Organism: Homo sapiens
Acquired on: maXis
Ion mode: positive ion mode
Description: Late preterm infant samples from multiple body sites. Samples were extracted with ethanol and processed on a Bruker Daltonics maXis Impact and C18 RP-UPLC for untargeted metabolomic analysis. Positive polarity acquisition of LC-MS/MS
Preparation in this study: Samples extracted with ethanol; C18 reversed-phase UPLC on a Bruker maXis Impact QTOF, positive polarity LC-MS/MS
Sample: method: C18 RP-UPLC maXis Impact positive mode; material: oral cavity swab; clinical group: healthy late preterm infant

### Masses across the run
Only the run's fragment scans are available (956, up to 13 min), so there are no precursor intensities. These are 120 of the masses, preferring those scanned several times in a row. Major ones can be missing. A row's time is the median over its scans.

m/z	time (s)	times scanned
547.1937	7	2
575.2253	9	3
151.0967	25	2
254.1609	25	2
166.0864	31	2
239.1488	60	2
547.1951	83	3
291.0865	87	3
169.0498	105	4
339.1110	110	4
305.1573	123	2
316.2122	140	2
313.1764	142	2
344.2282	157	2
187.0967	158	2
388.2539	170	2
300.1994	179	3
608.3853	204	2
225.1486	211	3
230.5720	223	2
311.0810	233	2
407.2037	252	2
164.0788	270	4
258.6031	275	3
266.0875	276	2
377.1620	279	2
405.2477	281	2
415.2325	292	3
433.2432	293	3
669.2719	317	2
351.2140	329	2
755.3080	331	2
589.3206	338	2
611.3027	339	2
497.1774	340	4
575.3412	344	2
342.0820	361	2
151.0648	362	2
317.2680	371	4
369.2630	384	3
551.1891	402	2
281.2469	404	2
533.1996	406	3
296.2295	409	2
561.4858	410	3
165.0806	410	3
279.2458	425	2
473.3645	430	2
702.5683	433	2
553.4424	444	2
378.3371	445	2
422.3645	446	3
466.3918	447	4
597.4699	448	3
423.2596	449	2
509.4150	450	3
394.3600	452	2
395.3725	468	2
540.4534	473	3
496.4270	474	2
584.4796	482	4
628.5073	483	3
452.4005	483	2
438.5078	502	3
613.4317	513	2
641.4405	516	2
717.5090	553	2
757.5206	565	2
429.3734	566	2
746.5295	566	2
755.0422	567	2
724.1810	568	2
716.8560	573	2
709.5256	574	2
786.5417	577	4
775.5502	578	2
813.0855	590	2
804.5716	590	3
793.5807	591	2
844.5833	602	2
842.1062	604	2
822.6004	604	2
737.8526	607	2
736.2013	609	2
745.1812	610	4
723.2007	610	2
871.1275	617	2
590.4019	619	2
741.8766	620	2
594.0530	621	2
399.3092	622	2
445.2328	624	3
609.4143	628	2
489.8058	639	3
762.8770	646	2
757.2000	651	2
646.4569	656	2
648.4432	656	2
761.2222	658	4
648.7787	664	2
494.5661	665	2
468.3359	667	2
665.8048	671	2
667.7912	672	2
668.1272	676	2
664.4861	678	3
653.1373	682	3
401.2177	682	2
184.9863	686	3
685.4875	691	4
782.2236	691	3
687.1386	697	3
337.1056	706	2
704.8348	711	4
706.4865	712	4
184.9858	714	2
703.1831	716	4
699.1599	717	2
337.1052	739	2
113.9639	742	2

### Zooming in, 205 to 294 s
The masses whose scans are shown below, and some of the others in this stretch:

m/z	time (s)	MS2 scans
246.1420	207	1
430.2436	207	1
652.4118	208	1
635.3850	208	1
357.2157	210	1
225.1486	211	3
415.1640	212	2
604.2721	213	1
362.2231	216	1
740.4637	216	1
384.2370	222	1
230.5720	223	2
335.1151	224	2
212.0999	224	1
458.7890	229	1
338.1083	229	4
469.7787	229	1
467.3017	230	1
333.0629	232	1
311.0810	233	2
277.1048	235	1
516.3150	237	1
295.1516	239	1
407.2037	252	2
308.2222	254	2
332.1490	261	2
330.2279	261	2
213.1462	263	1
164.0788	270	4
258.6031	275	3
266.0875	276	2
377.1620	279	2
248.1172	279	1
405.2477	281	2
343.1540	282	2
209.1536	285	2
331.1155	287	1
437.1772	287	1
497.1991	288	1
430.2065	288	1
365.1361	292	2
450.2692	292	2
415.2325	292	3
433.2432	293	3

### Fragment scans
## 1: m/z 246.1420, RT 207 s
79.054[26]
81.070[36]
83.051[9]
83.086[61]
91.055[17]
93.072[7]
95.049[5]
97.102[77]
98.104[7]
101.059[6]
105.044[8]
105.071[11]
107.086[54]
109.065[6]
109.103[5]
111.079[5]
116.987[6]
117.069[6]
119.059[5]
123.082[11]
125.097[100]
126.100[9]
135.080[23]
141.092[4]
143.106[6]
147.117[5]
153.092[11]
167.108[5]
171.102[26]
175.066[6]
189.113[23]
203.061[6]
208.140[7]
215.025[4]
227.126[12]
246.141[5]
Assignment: Ion formula probably C12H21O5+. What was isolated is the M+1 isotope of that ion. Estimated probability 0.52.

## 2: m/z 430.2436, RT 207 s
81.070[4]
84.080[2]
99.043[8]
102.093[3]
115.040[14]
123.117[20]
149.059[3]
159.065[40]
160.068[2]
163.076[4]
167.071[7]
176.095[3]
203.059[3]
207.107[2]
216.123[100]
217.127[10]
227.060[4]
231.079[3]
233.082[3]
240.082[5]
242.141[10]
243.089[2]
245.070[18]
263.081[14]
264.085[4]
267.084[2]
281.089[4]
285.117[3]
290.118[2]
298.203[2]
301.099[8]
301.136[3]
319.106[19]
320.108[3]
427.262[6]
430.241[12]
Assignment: Likely COC(=O)CCC(=O)OCCN1C(C)(C)CC(OC(=O)CCC(=O)OC)CC1(C)C (C21H35NO8, [M+H]+). Estimated probability 0.74.
Possible structures for C21H35NO8 [M+H]+ (probability):
COC(=O)CCC(=O)OCCN1C(C)(C)CC(OC(=O)CCC(=O)OC)CC1(C)C (0.74)
other (0.26)
Peak formulas, by exact mass:
m/z 81.070 C6H9+
m/z 99.043 C5H7O2+
m/z 115.040 C5H7O3+ (*C(=O)CCC(=O)OC)
m/z 123.117 C9H15+
m/z 159.065 C7H11O4+ (*CCOC(=O)CCC(=O)OC)
m/z 167.071 C9H11O3+
m/z 216.123 C10H18NO4+
m/z 430.241 C21H36NO8+ precursor

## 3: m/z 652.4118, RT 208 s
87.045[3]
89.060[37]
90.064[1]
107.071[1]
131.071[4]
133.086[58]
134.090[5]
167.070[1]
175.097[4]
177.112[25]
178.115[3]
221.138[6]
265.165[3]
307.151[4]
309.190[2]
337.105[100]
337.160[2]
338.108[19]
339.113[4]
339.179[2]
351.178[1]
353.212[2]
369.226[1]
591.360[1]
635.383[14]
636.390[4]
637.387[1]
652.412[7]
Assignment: Composition C28H62NO15+; not identified further. Estimated probability 0.98.
Peak formulas, by exact mass:
m/z 89.060 C4H9O2+
m/z 133.086 C6H13O3+
m/z 177.112 C8H17O4+
m/z 221.138 C10H21O5+
m/z 635.383 C28H59O15+ (loss of NH3)
m/z 652.412 C28H62NO15+ precursor

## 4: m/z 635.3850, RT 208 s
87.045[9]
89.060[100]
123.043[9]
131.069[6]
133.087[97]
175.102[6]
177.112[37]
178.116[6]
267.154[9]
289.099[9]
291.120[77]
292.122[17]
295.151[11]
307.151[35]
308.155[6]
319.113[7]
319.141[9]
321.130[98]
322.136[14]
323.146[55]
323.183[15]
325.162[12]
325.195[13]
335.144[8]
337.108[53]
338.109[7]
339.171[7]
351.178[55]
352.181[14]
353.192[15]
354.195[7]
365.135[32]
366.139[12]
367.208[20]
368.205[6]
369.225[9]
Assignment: Ion formula probably C28H59O15+. A better scan would help confirm this.

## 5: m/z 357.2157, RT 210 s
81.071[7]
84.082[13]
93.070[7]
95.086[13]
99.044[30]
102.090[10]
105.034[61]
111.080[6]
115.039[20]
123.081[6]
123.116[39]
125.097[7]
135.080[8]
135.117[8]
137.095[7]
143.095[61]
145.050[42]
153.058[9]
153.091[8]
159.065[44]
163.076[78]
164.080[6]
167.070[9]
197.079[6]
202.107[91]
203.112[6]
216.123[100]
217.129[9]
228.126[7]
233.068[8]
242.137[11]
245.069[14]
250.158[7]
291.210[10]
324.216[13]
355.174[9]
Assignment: By mass alone: 135.117 C10H15+, 125.097 C8H13O+, 123.081 C8H11O+, 115.039 C5H7O3+, 95.086 C7H11+, 93.070 C7H9+, 84.082 C5H10N+, 81.071 C6H9+.

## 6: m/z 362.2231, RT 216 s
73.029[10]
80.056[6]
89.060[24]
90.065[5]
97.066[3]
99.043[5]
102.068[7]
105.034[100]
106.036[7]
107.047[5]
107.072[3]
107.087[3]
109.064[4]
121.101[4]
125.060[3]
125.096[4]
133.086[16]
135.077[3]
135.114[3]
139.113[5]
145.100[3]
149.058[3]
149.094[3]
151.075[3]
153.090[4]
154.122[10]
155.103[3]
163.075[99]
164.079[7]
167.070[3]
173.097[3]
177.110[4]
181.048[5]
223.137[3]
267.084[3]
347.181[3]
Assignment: By mass alone: 139.113 C9H15O+, 133.086 C6H13O3+, 89.060 C4H9O2+, 73.029 C3H5O2+.

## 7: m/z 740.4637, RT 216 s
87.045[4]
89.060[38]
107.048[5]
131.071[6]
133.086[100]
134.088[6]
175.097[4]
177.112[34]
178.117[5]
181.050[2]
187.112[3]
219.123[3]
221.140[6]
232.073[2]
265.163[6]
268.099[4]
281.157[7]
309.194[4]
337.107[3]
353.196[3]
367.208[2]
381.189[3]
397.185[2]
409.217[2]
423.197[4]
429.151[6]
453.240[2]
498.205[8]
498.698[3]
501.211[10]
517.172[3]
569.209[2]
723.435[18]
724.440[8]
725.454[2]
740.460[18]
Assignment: [M+NH4]+ of C32H66O17; best candidate, uncertain: HO-PEG16-OH, OCCOCCOCCOCCOCCOCCOCCOCCOCCOCCOCCOCCOCCOCCOCCOCCO. Estimated probability 0.66.
Possible structures for C32H66O17 [M+NH4]+ (probability):
HO-PEG16-OH, OCCOCCOCCOCCOCCOCCOCCOCCOCCOCCOCCOCCOCCOCCOCCOCCO (0.66)
other (0.34)
Peak formulas, by exact mass:
m/z 89.060 C4H9O2+
m/z 107.048 C7H7O+
m/z 131.071 C6H11O3+
m/z 133.086 C6H13O3+
m/z 177.112 C8H17O4+
m/z 498.205 C16H36NO16+
m/z 723.435 C32H67O17+ (loss of NH3)
m/z 740.460 C32H70NO17+ precursor

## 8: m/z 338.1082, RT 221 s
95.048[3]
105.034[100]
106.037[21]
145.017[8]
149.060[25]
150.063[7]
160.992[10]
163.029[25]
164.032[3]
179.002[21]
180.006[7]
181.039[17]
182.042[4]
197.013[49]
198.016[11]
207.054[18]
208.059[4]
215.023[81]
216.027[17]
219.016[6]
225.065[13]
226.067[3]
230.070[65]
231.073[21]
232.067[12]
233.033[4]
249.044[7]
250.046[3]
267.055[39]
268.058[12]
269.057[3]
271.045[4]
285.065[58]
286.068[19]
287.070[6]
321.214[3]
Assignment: Ion formula probably C18H18NaO5+. What was isolated is the M+1 isotope of that ion.

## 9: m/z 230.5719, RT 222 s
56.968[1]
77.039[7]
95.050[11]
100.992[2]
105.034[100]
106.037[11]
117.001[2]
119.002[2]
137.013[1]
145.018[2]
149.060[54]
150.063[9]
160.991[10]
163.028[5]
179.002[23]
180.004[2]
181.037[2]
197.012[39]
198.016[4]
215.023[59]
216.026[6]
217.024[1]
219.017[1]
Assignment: No annotation.

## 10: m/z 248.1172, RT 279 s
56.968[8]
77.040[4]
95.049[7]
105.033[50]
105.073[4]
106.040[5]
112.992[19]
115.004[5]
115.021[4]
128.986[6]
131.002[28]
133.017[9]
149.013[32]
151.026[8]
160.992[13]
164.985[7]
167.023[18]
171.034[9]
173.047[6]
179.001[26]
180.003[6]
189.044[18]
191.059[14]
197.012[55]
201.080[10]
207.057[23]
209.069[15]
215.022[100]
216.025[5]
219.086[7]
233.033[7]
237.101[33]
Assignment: Likely metal adduct ion. Estimated probability 0.67.

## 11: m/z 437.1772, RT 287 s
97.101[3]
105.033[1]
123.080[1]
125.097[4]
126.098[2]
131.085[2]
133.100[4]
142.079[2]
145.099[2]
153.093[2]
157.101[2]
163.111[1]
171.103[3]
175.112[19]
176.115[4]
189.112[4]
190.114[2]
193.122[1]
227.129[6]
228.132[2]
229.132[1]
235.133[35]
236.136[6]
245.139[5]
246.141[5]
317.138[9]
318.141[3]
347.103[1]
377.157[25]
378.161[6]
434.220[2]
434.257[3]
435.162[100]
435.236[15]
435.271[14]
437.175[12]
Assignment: Ion C20H30NaO9+, likely [M+Na]+ of C20H30O9; structure open.

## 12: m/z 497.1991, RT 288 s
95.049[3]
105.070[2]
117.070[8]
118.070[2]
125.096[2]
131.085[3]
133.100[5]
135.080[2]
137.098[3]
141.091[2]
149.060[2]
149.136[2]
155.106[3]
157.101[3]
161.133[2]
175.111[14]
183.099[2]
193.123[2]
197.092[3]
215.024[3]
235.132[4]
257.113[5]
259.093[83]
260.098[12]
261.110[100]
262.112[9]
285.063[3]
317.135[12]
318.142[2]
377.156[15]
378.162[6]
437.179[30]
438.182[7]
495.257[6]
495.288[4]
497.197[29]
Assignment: Ion formula probably C22H34NaO11+. A better scan would help confirm this. Estimated probability 0.76.
Peak formulas, by exact mass:
m/z 117.070 C9H9+
m/z 133.100 C10H13+
m/z 175.111 C12H15O+
m/z 259.093 C13H16NaO4+
m/z 261.110 C13H18NaO4+
m/z 317.135 C16H22NaO5+
m/z 377.156 C18H26NaO7+
m/z 437.179 C20H30NaO9+ (loss of C2H4O2)
m/z 497.197 C22H34NaO11+ precursor

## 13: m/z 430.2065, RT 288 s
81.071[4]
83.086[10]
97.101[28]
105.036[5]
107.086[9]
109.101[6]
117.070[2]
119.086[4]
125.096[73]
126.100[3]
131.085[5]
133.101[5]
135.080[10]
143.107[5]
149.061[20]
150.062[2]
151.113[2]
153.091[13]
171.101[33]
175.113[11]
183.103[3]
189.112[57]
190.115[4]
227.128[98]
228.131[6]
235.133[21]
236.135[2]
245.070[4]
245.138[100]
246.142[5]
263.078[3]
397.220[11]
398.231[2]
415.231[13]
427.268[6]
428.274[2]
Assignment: Ion C20H32NO9+, likely [M+NH4]+ of C20H28O9; structure open. A better scan would help confirm this. Estimated probability 0.88.
Peak formulas, by exact mass:
m/z 83.086 C6H11+
m/z 97.101 C7H13+
m/z 107.086 C8H11+
m/z 109.101 C8H13+
m/z 119.086 C9H11+
m/z 125.096 C8H13O+
m/z 131.085 C10H11+
m/z 133.101 C10H13+
m/z 135.080 C9H11O+
m/z 143.107 C8H15O2+
m/z 149.061 C9H9O2+
m/z 153.091 C9H13O2+
m/z 171.101 C9H15O3+
m/z 175.113 C12H15O+
m/z 189.112 C9H17O4+
m/z 227.128 C12H19O4+
m/z 235.133 C14H19O3+
m/z 245.138 C12H21O5+

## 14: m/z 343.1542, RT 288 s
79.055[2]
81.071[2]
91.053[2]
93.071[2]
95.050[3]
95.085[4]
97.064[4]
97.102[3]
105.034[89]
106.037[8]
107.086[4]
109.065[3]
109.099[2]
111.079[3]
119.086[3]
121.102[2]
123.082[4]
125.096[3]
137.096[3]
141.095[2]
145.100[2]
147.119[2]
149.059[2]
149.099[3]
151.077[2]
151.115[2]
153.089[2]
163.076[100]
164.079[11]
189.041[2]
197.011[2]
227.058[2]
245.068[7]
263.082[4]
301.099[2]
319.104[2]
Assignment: [M+H]+ of C20H22O5; best candidate, uncertain: Di(propylene glycol) dibenzoate, CC(COCC(C)OC(=O)c1ccccc1)OC(=O)c1ccccc1. Estimated probability 0.58.
Possible structures for C20H22O5 [M+H]+ (probability):
Di(propylene glycol) dibenzoate, CC(COCC(C)OC(=O)c1ccccc1)OC(=O)c1ccccc1 (0.58)
2-(2-benzoyloxypropoxy)propyl benzoate, CC(COC(=O)c1ccccc1)OCC(C)OC(=O)c1ccccc1 (0.11)
3-(3-benzoyloxypropoxy)propyl benzoate, O=C(OCCCOCCCOC(=O)c1ccccc1)c1ccccc1 (0.10)
2-(1-benzoyloxypropan-2-yloxy)propyl benzoate, CC(COC(=O)c1ccccc1)OC(C)COC(=O)c1ccccc1 (0.09)
other (0.12)
Peak formulas, by exact mass:
m/z 105.034 C7H5O+
m/z 107.086 C8H11+
m/z 163.076 C10H11O2+

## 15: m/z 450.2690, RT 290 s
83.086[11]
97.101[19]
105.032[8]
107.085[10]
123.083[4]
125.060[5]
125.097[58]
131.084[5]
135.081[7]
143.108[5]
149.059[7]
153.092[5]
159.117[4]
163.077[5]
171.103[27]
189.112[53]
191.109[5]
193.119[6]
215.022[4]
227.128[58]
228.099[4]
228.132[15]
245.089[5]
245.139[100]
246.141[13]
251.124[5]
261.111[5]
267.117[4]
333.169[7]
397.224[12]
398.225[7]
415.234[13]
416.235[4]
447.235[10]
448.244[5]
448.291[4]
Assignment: Ion formula probably C21H40NO9+.
Peak formulas, by exact mass:
m/z 83.086 C6H11+
m/z 97.101 C7H13+
m/z 107.085 C8H11+
m/z 125.060 C7H9O2+
m/z 125.097 C8H13O+
m/z 135.081 C9H11O+
m/z 143.108 C8H15O2+
m/z 149.059 C9H9O2+
m/z 153.092 C9H13O2+
m/z 159.117 C12H15+
m/z 171.103 C9H15O3+
m/z 189.112 C9H17O4+
m/z 227.128 C12H19O4+
m/z 245.089 C7H17O9+
m/z 245.139 C12H21O5+
m/z 333.169 C19H25O5+
m/z 397.224 C21H33O7+ (loss of 2 H2O + NH3)
m/z 415.234 C21H35O8+ (loss of H2O + NH3)

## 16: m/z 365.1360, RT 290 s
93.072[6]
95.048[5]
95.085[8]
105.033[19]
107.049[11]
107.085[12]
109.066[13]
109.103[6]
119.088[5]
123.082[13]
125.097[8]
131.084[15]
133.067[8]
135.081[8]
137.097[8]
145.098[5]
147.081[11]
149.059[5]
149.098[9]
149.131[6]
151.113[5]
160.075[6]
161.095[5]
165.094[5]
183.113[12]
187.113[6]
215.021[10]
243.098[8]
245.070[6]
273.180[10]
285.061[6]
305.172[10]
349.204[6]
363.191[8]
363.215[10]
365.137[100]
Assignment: Ion formula probably C20H22NaO5+.

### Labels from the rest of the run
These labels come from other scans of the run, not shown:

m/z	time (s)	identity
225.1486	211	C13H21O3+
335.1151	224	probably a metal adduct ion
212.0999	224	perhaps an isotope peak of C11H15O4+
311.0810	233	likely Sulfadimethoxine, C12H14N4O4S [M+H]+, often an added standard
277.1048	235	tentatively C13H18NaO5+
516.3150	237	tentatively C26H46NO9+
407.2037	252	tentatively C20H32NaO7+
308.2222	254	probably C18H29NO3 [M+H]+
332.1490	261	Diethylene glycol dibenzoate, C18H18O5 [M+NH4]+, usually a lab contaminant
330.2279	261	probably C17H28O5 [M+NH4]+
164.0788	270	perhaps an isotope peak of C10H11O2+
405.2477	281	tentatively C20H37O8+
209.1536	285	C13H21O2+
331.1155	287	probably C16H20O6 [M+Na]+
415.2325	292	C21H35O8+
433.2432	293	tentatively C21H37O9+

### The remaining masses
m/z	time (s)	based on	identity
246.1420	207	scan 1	perhaps an isotope peak of C12H21O5+
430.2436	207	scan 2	likely COC(=O)CCC(=O)OCCN1C(C)(C)CC(OC(=O)CCC(=O)OC)CC1(C)C, C21H35NO8 [M+H]+, usually a lab contaminant
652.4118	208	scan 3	C28H62NO15+
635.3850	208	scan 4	tentatively C28H59O15+, in a PEG-type series, so probably a contaminant
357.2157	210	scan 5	unknown
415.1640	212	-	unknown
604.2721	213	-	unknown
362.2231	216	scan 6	unknown
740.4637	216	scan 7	tentatively HO-PEG16-OH, C32H66O17 [M+NH4]+, usually a lab contaminant
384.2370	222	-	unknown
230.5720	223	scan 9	unknown
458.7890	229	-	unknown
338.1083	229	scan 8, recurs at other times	perhaps an isotope peak of C18H18NaO5+ (perhaps background, or a peak's tail)
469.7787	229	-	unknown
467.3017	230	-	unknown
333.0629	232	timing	probably [M+Na]+ of the molecule that gives 311.0810 (likely Sulfadimethoxine), often an added standard
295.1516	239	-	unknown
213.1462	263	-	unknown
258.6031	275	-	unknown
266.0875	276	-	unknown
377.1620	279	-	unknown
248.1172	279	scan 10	probably a metal adduct ion
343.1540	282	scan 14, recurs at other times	tentatively Di(propylene glycol) dibenzoate, C20H22O5 [M+H]+, usually a lab contaminant (perhaps background, or a peak's tail)
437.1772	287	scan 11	probably C20H30O9 [M+Na]+
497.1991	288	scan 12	tentatively C22H34NaO11+
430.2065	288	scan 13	probably C20H28O9 [M+NH4]+
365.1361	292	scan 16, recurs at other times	tentatively C20H22NaO5+ (perhaps background, or a peak's tail)
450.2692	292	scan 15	tentatively C21H40NO9+

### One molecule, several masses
- At 233 s, 2 masses probably come from one molecule, likely Sulfadimethoxine (C12H14N4O4S), often an added standard: 311.0810 [M+H]+ and 333.0629 [M+Na]+.